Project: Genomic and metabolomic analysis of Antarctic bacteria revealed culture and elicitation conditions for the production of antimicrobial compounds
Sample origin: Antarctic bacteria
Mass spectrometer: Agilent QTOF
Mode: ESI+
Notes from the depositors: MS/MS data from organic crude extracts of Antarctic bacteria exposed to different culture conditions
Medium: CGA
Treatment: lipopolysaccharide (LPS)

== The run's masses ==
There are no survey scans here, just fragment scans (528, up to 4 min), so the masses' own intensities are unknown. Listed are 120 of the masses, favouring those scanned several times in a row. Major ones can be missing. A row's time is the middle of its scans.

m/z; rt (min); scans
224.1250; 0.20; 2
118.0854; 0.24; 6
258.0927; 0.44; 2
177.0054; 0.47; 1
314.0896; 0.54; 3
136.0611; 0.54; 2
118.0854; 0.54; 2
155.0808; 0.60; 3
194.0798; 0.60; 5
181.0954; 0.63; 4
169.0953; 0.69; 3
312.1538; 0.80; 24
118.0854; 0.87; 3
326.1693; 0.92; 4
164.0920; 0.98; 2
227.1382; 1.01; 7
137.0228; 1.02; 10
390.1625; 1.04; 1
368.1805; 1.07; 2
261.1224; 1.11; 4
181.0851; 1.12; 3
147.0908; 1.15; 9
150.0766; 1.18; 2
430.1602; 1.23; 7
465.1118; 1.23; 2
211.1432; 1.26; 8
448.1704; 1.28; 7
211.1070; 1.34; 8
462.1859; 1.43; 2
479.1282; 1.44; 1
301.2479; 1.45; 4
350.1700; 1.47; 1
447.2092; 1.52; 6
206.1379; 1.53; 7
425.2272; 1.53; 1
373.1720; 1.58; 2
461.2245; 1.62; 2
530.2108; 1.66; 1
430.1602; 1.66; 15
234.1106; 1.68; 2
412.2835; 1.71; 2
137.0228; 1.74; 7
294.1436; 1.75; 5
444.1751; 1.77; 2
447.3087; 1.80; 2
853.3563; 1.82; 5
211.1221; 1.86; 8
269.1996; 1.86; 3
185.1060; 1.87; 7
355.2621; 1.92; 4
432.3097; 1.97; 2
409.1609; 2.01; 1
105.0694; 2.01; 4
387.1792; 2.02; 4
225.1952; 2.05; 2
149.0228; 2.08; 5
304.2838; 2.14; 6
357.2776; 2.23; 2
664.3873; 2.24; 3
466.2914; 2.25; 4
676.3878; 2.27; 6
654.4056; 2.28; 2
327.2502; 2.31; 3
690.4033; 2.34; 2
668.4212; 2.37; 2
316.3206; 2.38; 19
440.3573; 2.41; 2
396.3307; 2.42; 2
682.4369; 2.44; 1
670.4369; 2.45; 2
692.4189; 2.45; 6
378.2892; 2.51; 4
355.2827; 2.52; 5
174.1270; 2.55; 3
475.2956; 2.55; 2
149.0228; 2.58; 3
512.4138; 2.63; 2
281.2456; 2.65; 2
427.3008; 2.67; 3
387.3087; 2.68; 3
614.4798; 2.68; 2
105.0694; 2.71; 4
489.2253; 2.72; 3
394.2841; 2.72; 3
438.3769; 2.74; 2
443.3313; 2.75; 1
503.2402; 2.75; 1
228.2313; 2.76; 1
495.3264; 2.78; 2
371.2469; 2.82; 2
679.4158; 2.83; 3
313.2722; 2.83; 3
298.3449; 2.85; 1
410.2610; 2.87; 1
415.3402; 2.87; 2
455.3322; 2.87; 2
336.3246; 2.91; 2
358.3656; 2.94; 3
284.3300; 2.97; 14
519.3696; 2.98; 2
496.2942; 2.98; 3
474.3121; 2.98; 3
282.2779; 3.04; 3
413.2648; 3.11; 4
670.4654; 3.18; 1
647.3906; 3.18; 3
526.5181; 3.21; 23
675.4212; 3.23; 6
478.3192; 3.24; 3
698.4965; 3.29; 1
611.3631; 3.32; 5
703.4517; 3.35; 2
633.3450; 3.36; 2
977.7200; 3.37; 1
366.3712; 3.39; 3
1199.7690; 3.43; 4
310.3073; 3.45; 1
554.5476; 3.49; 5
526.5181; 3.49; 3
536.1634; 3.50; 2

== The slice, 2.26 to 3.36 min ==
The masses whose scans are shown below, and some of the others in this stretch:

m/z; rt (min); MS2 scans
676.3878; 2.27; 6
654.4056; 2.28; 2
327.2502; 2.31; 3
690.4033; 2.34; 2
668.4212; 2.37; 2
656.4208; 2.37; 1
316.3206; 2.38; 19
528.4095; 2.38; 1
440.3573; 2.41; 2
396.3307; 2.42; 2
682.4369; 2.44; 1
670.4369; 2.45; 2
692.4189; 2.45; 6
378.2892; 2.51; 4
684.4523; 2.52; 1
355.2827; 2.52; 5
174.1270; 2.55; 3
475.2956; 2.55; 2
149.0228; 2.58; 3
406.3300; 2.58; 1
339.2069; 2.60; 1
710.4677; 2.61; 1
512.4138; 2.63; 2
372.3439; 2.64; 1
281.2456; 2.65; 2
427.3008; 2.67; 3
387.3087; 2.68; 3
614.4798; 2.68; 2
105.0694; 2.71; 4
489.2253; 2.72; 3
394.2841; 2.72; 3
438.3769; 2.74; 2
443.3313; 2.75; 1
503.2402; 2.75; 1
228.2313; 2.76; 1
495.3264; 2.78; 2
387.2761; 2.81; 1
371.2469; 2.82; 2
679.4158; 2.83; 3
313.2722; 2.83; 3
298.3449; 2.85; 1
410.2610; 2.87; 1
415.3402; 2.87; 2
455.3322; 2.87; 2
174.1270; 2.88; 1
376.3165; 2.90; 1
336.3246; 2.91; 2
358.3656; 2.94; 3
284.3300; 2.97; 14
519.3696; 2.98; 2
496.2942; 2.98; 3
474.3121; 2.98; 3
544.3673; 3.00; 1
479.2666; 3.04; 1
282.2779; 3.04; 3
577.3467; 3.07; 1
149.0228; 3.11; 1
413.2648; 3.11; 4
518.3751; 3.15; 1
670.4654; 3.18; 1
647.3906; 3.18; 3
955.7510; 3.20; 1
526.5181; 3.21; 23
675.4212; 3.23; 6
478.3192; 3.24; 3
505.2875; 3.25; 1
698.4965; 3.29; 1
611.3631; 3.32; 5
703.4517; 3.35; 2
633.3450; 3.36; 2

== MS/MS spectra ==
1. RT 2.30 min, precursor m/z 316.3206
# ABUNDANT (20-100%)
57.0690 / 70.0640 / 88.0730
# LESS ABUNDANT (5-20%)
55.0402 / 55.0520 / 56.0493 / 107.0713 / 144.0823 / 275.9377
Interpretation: Composition C19H42NO2+; not identified further. Confidence 0.98.
Annotated peaks: m/z 57.0690 C4H9+

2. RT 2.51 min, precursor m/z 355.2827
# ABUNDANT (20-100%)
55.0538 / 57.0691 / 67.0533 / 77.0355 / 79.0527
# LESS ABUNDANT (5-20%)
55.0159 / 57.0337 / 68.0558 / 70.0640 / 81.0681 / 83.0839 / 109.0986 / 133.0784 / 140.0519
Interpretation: Composition C21H39O4+; not identified further. Confidence 1.00.
Annotated peaks: m/z 83.0839 C6H11+ | m/z 81.0681 C6H9+ | m/z 79.0527 C6H7+ | m/z 67.0533 C5H7+ | m/z 57.0691 C4H9+ | m/z 57.0337 C3H5O+ | m/z 55.0538 C4H7+

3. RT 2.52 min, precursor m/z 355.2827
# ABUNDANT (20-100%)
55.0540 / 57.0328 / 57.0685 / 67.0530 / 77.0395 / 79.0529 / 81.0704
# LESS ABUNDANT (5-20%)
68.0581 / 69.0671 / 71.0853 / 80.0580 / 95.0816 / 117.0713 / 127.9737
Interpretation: Composition C21H39O4+; not identified further. Confidence 1.00.
Annotated peaks: m/z 81.0704 C6H9+ | m/z 79.0529 C6H7+ | m/z 77.0395 C6H5+ | m/z 71.0853 C5H11+ | m/z 67.0530 C5H7+ | m/z 57.0685 C4H9+ | m/z 57.0328 C3H5O+ | m/z 55.0540 C4H7+

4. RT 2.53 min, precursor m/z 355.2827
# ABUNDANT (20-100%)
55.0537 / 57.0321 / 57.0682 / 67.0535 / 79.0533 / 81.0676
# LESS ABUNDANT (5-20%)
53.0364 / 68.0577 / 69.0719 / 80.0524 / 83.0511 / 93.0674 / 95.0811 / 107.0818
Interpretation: Composition C21H39O4+; not identified further. Confidence 1.00.
Annotated peaks: m/z 79.0533 C6H7+ | m/z 67.0535 C5H7+ | m/z 57.0682 C4H9+ | m/z 57.0321 C3H5O+ | m/z 55.0537 C4H7+

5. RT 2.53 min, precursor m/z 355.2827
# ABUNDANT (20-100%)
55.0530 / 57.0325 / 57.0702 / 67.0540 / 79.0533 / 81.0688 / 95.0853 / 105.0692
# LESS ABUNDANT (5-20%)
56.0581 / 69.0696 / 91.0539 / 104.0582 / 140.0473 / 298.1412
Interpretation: Composition C21H39O4+; not identified further. Confidence 1.00.
Annotated peaks: m/z 105.0692 C8H9+ | m/z 95.0853 C7H11+ | m/z 91.0539 C7H7+ | m/z 81.0688 C6H9+ | m/z 79.0533 C6H7+ | m/z 69.0696 C5H9+ | m/z 67.0540 C5H7+ | m/z 57.0702 C4H9+ | m/z 57.0325 C3H5O+ | m/z 55.0530 C4H7+

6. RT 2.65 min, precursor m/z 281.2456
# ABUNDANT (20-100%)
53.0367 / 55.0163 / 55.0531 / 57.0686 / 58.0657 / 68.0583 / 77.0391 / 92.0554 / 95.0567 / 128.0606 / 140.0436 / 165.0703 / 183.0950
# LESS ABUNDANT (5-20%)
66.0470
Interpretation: Tentative composition C18H33O2+. This scan alone may not settle the call.

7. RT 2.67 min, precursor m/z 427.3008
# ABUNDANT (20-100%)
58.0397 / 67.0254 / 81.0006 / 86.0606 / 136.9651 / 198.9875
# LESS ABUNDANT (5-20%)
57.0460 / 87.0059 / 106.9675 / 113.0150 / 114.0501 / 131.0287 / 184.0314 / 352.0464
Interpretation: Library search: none. Formula: undetermined. Fragments with one fitting formula: 87.0059 C3H3O3+, 86.0606 C4H8NO+, 57.0460 C2H5N2+.

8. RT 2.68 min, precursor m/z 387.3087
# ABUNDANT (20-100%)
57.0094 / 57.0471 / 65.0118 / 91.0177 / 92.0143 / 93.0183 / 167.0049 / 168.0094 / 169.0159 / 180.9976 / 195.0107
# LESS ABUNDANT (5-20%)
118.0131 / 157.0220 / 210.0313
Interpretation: Composition C22H43O5+; not identified further. This scan alone may not settle the call. Some main peaks are unassigned, so the spectrum may be mixed.

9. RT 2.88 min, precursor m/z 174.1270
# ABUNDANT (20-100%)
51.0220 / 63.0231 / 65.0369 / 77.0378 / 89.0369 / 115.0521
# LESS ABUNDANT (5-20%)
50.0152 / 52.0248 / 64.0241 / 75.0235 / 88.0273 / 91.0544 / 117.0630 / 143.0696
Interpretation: Composition C12H16N+; not identified further. Confidence 1.00.
Annotated peaks: m/z 91.0544 C7H7+ loss of C5H9N | m/z 89.0369 C7H5+ loss of C5H11N | m/z 77.0378 C6H5+ loss of C6H11N | m/z 65.0369 C5H5+ | m/z 63.0231 C5H3+ | m/z 51.0220 C4H3+

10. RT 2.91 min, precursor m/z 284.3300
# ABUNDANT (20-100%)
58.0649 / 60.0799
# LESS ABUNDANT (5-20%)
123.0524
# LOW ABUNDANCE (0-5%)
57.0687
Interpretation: Composition C19H42N+; not identified further. Confidence 1.00. Class: Organonitrogen compounds.
Annotated peaks: m/z 60.0799 C3H10N+ | m/z 58.0649 C3H8N+ | m/z 57.0687 C4H9+

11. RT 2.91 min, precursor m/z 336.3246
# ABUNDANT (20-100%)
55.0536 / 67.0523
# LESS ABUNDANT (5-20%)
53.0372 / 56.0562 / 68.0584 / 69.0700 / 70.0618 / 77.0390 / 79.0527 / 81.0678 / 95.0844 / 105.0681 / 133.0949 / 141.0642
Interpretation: Composition C22H42NO+; not identified further. Confidence 0.94.
Annotated peaks: m/z 105.0681 C8H9+ | m/z 95.0844 C7H11+ | m/z 79.0527 C6H7+ | m/z 77.0390 C6H5+ | m/z 69.0700 C5H9+ | m/z 55.0536 C4H7+ | m/z 53.0372 C4H5+

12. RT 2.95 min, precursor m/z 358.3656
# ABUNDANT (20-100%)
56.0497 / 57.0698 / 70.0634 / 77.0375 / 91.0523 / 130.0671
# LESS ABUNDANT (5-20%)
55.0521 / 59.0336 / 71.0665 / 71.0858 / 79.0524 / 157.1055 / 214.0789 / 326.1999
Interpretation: Composition C22H48NO2+; not identified further. Confidence 0.93. Class: Fatty Acyls.
Annotated peaks: m/z 79.0524 C6H7+ | m/z 71.0858 C5H11+ | m/z 57.0698 C4H9+

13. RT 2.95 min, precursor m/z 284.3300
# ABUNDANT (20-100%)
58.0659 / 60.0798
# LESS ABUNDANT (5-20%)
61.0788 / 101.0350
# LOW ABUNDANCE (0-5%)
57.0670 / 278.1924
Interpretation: Composition C19H42N+; not identified further. Confidence 1.00. Class: Organonitrogen compounds.
Annotated peaks: m/z 60.0798 C3H10N+ | m/z 58.0659 C3H8N+

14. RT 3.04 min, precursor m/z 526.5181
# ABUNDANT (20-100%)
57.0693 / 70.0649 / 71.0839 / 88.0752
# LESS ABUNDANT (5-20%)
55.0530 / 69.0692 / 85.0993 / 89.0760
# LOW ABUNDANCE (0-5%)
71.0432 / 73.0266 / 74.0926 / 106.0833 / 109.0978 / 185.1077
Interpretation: Composition C33H68NO3+; not identified further. Confidence 0.96.
Annotated peaks: m/z 85.0993 C6H13+ | m/z 71.0839 C5H11+ | m/z 69.0692 C5H9+ | m/z 57.0693 C4H9+ | m/z 55.0530 C4H7+

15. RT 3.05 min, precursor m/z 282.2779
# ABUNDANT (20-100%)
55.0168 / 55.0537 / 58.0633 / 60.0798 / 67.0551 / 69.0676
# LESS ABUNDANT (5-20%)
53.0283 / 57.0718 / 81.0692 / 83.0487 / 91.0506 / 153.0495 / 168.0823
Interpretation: Composition C18H36NO+; not identified further. Confidence 1.00.
Annotated peaks: m/z 83.0487 C5H7O+ | m/z 81.0692 C6H9+ | m/z 67.0551 C5H7+ | m/z 60.0798 C3H10N+ | m/z 58.0633 C3H8N+ | m/z 55.0537 C4H7+ | m/z 55.0168 C3H3O+

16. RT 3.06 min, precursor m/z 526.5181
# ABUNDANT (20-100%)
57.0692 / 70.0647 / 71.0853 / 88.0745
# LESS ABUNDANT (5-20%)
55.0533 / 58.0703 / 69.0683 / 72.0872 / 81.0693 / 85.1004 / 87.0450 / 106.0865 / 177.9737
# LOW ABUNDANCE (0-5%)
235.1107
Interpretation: Composition C33H68NO3+; not identified further. Confidence 0.96.
Annotated peaks: m/z 87.0450 C4H7O2+ | m/z 85.1004 C6H13+ | m/z 81.0693 C6H9+ | m/z 71.0853 C5H11+ | m/z 69.0683 C5H9+ | m/z 57.0692 C4H9+ | m/z 55.0533 C4H7+

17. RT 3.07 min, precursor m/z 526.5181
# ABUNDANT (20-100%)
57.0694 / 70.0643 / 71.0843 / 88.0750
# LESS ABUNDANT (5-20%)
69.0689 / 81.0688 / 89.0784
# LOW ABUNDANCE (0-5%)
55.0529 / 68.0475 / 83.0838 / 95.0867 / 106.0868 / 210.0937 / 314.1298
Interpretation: Composition C33H68NO3+; not identified further. Confidence 0.96.
Annotated peaks: m/z 95.0867 C7H11+ | m/z 81.0688 C6H9+ | m/z 71.0843 C5H11+ | m/z 69.0689 C5H9+ | m/z 57.0694 C4H9+

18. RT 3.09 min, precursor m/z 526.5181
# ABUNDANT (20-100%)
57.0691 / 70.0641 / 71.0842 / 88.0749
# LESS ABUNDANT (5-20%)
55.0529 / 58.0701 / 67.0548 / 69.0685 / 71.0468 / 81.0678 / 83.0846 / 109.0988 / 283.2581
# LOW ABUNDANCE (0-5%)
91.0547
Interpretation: Composition C33H68NO3+; not identified further. Confidence 0.96.
Annotated peaks: m/z 91.0547 C7H7+ | m/z 83.0846 C6H11+ | m/z 71.0842 C5H11+ | m/z 69.0685 C5H9+ | m/z 67.0548 C5H7+ | m/z 57.0691 C4H9+ | m/z 55.0529 C4H7+

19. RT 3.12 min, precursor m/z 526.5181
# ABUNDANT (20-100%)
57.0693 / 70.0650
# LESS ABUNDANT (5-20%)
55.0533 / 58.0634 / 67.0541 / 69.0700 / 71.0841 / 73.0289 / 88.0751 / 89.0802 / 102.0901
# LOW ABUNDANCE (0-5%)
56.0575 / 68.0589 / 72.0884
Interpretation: Composition C33H68NO3+; not identified further. Confidence 0.96.
Annotated peaks: m/z 73.0289 C3H5O2+ | m/z 71.0841 C5H11+ | m/z 69.0700 C5H9+ | m/z 67.0541 C5H7+ | m/z 57.0693 C4H9+ | m/z 55.0533 C4H7+

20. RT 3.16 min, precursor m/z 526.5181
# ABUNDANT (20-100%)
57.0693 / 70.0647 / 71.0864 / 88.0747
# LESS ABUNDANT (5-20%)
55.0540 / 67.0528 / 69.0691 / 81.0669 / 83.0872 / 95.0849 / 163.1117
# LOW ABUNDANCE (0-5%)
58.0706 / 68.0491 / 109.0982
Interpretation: Composition C33H68NO3+; not identified further. Confidence 0.96.
Annotated peaks: m/z 163.1117 C11H15O+ | m/z 95.0849 C7H11+ | m/z 71.0864 C5H11+ | m/z 69.0691 C5H9+ | m/z 67.0528 C5H7+ | m/z 57.0693 C4H9+ | m/z 55.0540 C4H7+

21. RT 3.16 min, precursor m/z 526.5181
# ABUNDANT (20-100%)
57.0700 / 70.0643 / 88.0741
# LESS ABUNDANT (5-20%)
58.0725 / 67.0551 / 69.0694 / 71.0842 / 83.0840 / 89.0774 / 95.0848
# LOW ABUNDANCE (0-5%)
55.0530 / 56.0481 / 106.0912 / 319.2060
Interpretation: Composition C33H68NO3+; not identified further. Confidence 0.96.
Annotated peaks: m/z 95.0848 C7H11+ | m/z 83.0840 C6H11+ | m/z 71.0842 C5H11+ | m/z 69.0694 C5H9+ | m/z 67.0551 C5H7+ | m/z 57.0700 C4H9+ | m/z 55.0530 C4H7+

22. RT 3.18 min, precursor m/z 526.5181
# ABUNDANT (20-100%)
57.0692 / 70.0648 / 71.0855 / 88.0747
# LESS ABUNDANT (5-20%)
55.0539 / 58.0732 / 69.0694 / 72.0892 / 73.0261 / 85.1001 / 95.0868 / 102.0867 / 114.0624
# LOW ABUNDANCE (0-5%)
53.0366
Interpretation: Composition C33H68NO3+; not identified further. Confidence 0.96.
Annotated peaks: m/z 95.0868 C7H11+ | m/z 85.1001 C6H13+ | m/z 71.0855 C5H11+ | m/z 69.0694 C5H9+ | m/z 57.0692 C4H9+ | m/z 55.0539 C4H7+

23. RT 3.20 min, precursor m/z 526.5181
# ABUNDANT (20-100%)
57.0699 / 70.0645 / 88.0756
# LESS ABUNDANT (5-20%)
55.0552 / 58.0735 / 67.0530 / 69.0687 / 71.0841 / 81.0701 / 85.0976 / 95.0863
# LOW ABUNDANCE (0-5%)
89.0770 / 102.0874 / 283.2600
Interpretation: Composition C33H68NO3+; not identified further. Confidence 0.96.
Annotated peaks: m/z 283.2600 C18H35O2+ | m/z 95.0863 C7H11+ | m/z 81.0701 C6H9+ | m/z 71.0841 C5H11+ | m/z 69.0687 C5H9+ | m/z 67.0530 C5H7+ | m/z 57.0699 C4H9+ | m/z 55.0552 C4H7+

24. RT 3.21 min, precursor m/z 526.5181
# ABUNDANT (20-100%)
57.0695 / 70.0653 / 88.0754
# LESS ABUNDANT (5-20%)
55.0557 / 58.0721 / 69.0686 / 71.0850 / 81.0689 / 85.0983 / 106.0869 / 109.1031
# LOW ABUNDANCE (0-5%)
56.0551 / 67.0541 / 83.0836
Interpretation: Composition C33H68NO3+; not identified further. Confidence 0.96.
Annotated peaks: m/z 81.0689 C6H9+ | m/z 71.0850 C5H11+ | m/z 69.0686 C5H9+ | m/z 67.0541 C5H7+ | m/z 57.0695 C4H9+

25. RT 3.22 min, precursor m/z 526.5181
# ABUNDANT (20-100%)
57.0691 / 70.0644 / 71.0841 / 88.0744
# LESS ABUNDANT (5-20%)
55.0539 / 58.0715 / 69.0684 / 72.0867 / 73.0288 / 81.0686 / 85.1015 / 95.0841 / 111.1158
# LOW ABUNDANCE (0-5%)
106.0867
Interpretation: Composition C33H68NO3+; not identified further. Confidence 0.96.
Annotated peaks: m/z 111.1158 C8H15+ | m/z 95.0841 C7H11+ | m/z 85.1015 C6H13+ | m/z 81.0686 C6H9+ | m/z 73.0288 C3H5O2+ | m/z 71.0841 C5H11+ | m/z 69.0684 C5H9+ | m/z 57.0691 C4H9+ | m/z 55.0539 C4H7+

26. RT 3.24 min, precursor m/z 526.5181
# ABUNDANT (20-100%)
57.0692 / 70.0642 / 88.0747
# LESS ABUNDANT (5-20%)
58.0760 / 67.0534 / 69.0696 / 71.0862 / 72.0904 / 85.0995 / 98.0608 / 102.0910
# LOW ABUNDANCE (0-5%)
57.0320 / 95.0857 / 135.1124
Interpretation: Composition C33H68NO3+; not identified further. Confidence 0.96.
Annotated peaks: m/z 95.0857 C7H11+ | m/z 85.0995 C6H13+ | m/z 71.0862 C5H11+ | m/z 69.0696 C5H9+ | m/z 67.0534 C5H7+ | m/z 57.0692 C4H9+ | m/z 57.0320 C3H5O+

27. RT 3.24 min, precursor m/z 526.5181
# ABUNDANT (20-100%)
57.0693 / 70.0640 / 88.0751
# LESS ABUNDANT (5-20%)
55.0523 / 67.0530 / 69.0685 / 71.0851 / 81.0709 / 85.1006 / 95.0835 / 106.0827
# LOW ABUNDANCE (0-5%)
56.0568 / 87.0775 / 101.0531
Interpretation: Composition C33H68NO3+; not identified further. Confidence 0.96.
Annotated peaks: m/z 85.1006 C6H13+ | m/z 81.0709 C6H9+ | m/z 71.0851 C5H11+ | m/z 69.0685 C5H9+ | m/z 67.0530 C5H7+ | m/z 57.0693 C4H9+

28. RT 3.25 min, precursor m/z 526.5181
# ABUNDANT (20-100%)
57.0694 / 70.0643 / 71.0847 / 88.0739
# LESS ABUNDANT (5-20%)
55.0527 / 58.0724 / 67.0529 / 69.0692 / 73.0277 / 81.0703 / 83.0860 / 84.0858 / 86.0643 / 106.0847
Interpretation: Composition C33H68NO3+; not identified further. Confidence 0.96.
Annotated peaks: m/z 83.0860 C6H11+ | m/z 81.0703 C6H9+ | m/z 73.0277 C3H5O2+ | m/z 71.0847 C5H11+ | m/z 69.0692 C5H9+ | m/z 67.0529 C5H7+ | m/z 57.0694 C4H9+ | m/z 55.0527 C4H7+

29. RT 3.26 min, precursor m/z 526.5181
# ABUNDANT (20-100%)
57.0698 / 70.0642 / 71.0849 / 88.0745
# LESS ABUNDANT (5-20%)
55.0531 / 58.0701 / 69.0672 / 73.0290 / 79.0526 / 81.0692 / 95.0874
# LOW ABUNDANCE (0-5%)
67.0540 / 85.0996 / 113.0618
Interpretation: Composition C33H68NO3+; not identified further. Confidence 0.96.
Annotated peaks: m/z 81.0692 C6H9+ | m/z 79.0526 C6H7+ | m/z 73.0290 C3H5O2+ | m/z 71.0849 C5H11+ | m/z 67.0540 C5H7+ | m/z 57.0698 C4H9+ | m/z 55.0531 C4H7+

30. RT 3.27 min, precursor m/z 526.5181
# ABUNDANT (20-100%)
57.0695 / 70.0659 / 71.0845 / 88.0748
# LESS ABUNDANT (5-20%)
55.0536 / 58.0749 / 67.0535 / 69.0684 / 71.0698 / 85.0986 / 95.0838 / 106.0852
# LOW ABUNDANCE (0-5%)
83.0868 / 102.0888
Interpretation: Composition C33H68NO3+; not identified further. Confidence 0.96.
Annotated peaks: m/z 95.0838 C7H11+ | m/z 83.0868 C6H11+ | m/z 71.0845 C5H11+ | m/z 69.0684 C5H9+ | m/z 67.0535 C5H7+ | m/z 57.0695 C4H9+ | m/z 55.0536 C4H7+

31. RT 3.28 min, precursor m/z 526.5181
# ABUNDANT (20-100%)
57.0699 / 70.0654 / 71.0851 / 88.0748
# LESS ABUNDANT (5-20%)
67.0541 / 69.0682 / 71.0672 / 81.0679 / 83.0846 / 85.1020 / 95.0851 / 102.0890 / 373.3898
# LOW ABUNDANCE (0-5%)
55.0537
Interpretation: Composition C33H68NO3+; not identified further. Confidence 0.96.
Annotated peaks: m/z 95.0851 C7H11+ | m/z 85.1020 C6H13+ | m/z 83.0846 C6H11+ | m/z 71.0851 C5H11+ | m/z 69.0682 C5H9+ | m/z 67.0541 C5H7+ | m/z 57.0699 C4H9+ | m/z 55.0537 C4H7+

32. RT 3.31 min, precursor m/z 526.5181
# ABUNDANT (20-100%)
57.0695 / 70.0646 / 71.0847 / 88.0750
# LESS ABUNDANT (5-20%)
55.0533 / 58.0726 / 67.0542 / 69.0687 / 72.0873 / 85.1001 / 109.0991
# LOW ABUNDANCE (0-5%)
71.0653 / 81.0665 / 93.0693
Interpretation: Composition C33H68NO3+; not identified further. Confidence 0.96.
Annotated peaks: m/z 93.0693 C7H9+ | m/z 85.1001 C6H13+ | m/z 71.0847 C5H11+ | m/z 69.0687 C5H9+ | m/z 67.0542 C5H7+ | m/z 57.0695 C4H9+ | m/z 55.0533 C4H7+

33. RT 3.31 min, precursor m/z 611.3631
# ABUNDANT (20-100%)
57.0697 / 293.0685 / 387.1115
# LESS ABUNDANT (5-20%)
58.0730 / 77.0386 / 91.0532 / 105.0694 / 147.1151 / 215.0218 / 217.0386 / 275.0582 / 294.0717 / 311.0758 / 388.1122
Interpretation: C40H52O3P+; most likely C40H51O3P as [M+H]+. No structure assigned. Confidence 0.97. Class: Benzene and substituted derivatives.
Structure candidates for C40H51O3P [M+H]+, most likely first: CC(C)(C)c1ccc(OP(=O)(Oc2ccc(C(C)(C)C)cc2C(C)(C)C)c2ccc(-c3ccccc3)cc2)c(C(C)(C)C)c1 0.07 | CC(C)(C)c1ccc(OP(Oc2ccccc2-c2ccccc2)Oc2ccc(C(C)(C)C)cc2C(C)(C)C)c(C(C)(C)C)c1 (in silico) 0.05 | CC(C)(C)c1ccc(OP(Oc2ccc(-c3ccccc3)cc2)Oc2ccc(C(C)(C)C)cc2C(C)(C)C)c(C(C)(C)C)c1 (in silico) 0.03 | none of these 0.85
Annotated peaks: m/z 387.1115 C24H20O3P+ | m/z 147.1151 C11H15+ | m/z 105.0694 C8H9+ | m/z 91.0532 C7H7+ | m/z 77.0386 C6H5+ | m/z 57.0697 C4H9+

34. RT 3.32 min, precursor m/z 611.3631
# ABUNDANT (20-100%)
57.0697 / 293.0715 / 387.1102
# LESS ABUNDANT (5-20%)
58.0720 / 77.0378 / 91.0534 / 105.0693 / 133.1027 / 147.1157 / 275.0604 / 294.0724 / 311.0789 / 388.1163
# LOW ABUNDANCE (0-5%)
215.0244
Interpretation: C40H52O3P+; most likely C40H51O3P as [M+H]+. No structure assigned. Confidence 0.97. Class: Benzene and substituted derivatives.
Structure candidates for C40H51O3P [M+H]+, most likely first: CC(C)(C)c1ccc(OP(=O)(Oc2ccc(C(C)(C)C)cc2C(C)(C)C)c2ccc(-c3ccccc3)cc2)c(C(C)(C)C)c1 0.07 | CC(C)(C)c1ccc(OP(Oc2ccccc2-c2ccccc2)Oc2ccc(C(C)(C)C)cc2C(C)(C)C)c(C(C)(C)C)c1 (in silico) 0.05 | CC(C)(C)c1ccc(OP(Oc2ccc(-c3ccccc3)cc2)Oc2ccc(C(C)(C)C)cc2C(C)(C)C)c(C(C)(C)C)c1 (in silico) 0.03 | none of these 0.85
Annotated peaks: m/z 387.1102 C24H20O3P+ | m/z 147.1157 C11H15+ | m/z 105.0693 C8H9+ | m/z 91.0534 C7H7+ | m/z 77.0378 C6H5+ | m/z 57.0697 C4H9+

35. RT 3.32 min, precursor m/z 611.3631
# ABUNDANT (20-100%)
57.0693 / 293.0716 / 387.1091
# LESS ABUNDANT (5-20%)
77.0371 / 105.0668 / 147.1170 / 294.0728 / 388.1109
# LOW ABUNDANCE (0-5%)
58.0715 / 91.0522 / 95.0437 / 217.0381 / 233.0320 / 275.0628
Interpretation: C40H52O3P+; most likely C40H51O3P as [M+H]+. No structure assigned. Confidence 0.98. Class: Benzene and substituted derivatives.
Structure candidates for C40H51O3P [M+H]+, most likely first: CC(C)(C)c1ccc(OP(=O)(Oc2ccc(C(C)(C)C)cc2C(C)(C)C)c2ccc(-c3ccccc3)cc2)c(C(C)(C)C)c1 0.07 | CC(C)(C)c1ccc(OP(Oc2ccccc2-c2ccccc2)Oc2ccc(C(C)(C)C)cc2C(C)(C)C)c(C(C)(C)C)c1 (in silico) 0.05 | CC(C)(C)c1ccc(OP(Oc2ccc(-c3ccccc3)cc2)Oc2ccc(C(C)(C)C)cc2C(C)(C)C)c(C(C)(C)C)c1 (in silico) 0.03 | none of these 0.85
Annotated peaks: m/z 147.1170 C11H15+ | m/z 77.0371 C6H5+ | m/z 57.0693 C4H9+

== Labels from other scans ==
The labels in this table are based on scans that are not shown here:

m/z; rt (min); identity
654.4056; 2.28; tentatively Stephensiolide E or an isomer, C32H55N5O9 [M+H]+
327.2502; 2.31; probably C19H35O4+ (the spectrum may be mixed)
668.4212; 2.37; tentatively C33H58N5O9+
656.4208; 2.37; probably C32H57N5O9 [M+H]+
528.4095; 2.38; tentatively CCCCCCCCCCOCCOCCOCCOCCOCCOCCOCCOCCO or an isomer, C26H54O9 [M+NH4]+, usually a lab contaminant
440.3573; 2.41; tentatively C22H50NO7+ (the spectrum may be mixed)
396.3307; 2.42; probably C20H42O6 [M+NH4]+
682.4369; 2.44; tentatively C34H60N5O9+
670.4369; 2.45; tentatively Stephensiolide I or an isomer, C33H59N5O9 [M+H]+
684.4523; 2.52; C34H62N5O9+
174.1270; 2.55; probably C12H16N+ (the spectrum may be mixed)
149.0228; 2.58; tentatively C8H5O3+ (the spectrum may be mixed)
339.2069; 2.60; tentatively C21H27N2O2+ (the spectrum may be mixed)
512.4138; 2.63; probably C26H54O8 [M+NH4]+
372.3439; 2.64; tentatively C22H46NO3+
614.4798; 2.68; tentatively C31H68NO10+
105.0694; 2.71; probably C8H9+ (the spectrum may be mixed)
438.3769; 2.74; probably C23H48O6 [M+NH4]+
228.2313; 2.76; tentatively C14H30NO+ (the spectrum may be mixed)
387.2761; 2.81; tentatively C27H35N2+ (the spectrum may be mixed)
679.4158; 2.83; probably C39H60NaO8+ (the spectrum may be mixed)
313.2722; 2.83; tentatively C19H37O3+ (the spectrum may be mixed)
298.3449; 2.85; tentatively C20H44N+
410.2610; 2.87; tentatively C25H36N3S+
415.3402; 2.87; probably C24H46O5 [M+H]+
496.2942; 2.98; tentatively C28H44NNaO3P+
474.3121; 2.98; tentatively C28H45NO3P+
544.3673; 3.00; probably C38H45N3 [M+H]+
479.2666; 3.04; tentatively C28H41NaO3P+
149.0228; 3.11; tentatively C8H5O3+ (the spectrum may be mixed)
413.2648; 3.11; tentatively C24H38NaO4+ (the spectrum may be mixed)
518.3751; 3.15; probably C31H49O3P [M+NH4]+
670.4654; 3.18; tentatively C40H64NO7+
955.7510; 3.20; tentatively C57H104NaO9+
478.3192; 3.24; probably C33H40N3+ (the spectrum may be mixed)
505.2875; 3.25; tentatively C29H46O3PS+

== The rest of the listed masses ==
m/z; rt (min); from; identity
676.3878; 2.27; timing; probably [M+Na]+ of the molecule that gives 654.4056 (tentatively Stephensiolide E or an isomer)
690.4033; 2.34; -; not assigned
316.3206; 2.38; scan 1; C19H42NO2+
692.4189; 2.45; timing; probably [M+Na]+ of the molecule that gives 670.4369 (tentatively Stephensiolide I or an isomer)
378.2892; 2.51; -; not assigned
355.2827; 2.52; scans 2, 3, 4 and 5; C21H39O4+
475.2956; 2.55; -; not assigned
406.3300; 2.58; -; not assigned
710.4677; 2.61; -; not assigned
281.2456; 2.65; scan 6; tentatively C18H33O2+
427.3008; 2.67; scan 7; not assigned
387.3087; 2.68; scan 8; probably C22H43O5+ (the spectrum may be mixed)
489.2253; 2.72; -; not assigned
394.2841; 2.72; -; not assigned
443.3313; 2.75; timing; probably [M+Na]+ of the molecule that gives 438.3769 (C23H48O6)
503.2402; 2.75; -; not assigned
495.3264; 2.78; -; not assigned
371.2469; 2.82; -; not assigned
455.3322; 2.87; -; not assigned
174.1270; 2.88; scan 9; C12H16N+
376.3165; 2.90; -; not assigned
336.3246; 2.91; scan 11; C22H42NO+
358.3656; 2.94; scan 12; C22H48NO2+
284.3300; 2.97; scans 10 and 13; C19H42N+
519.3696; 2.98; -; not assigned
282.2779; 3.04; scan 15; C18H36NO+
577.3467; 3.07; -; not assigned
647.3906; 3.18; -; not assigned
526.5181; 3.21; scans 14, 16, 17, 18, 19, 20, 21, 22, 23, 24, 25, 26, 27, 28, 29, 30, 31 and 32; C33H68NO3+
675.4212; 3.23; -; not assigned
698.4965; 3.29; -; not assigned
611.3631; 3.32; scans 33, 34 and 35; probably C40H51O3P [M+H]+
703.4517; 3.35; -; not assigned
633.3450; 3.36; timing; probably [M+Na]+ of the molecule that gives 611.3631 (C40H51O3P)

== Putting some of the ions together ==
- At 2.28 min, 2 masses probably come from one molecule, tentatively Stephensiolide E or an isomer (C32H55N5O9): 654.4056 [M+H]+ and 676.3878 [M+Na]+.
- At 2.45 min, 2 masses probably come from one molecule, tentatively Stephensiolide I or an isomer (C33H59N5O9): 670.4369 [M+H]+ and 692.4189 [M+Na]+.
- At 2.74 min, 2 masses probably come from one molecule, C23H48O6: 438.3769 [M+NH4]+ and 443.3313 [M+Na]+.
- At 3.32 min, 2 masses probably come from one molecule, C40H51O3P: 611.3631 [M+H]+ and 633.3450 [M+Na]+.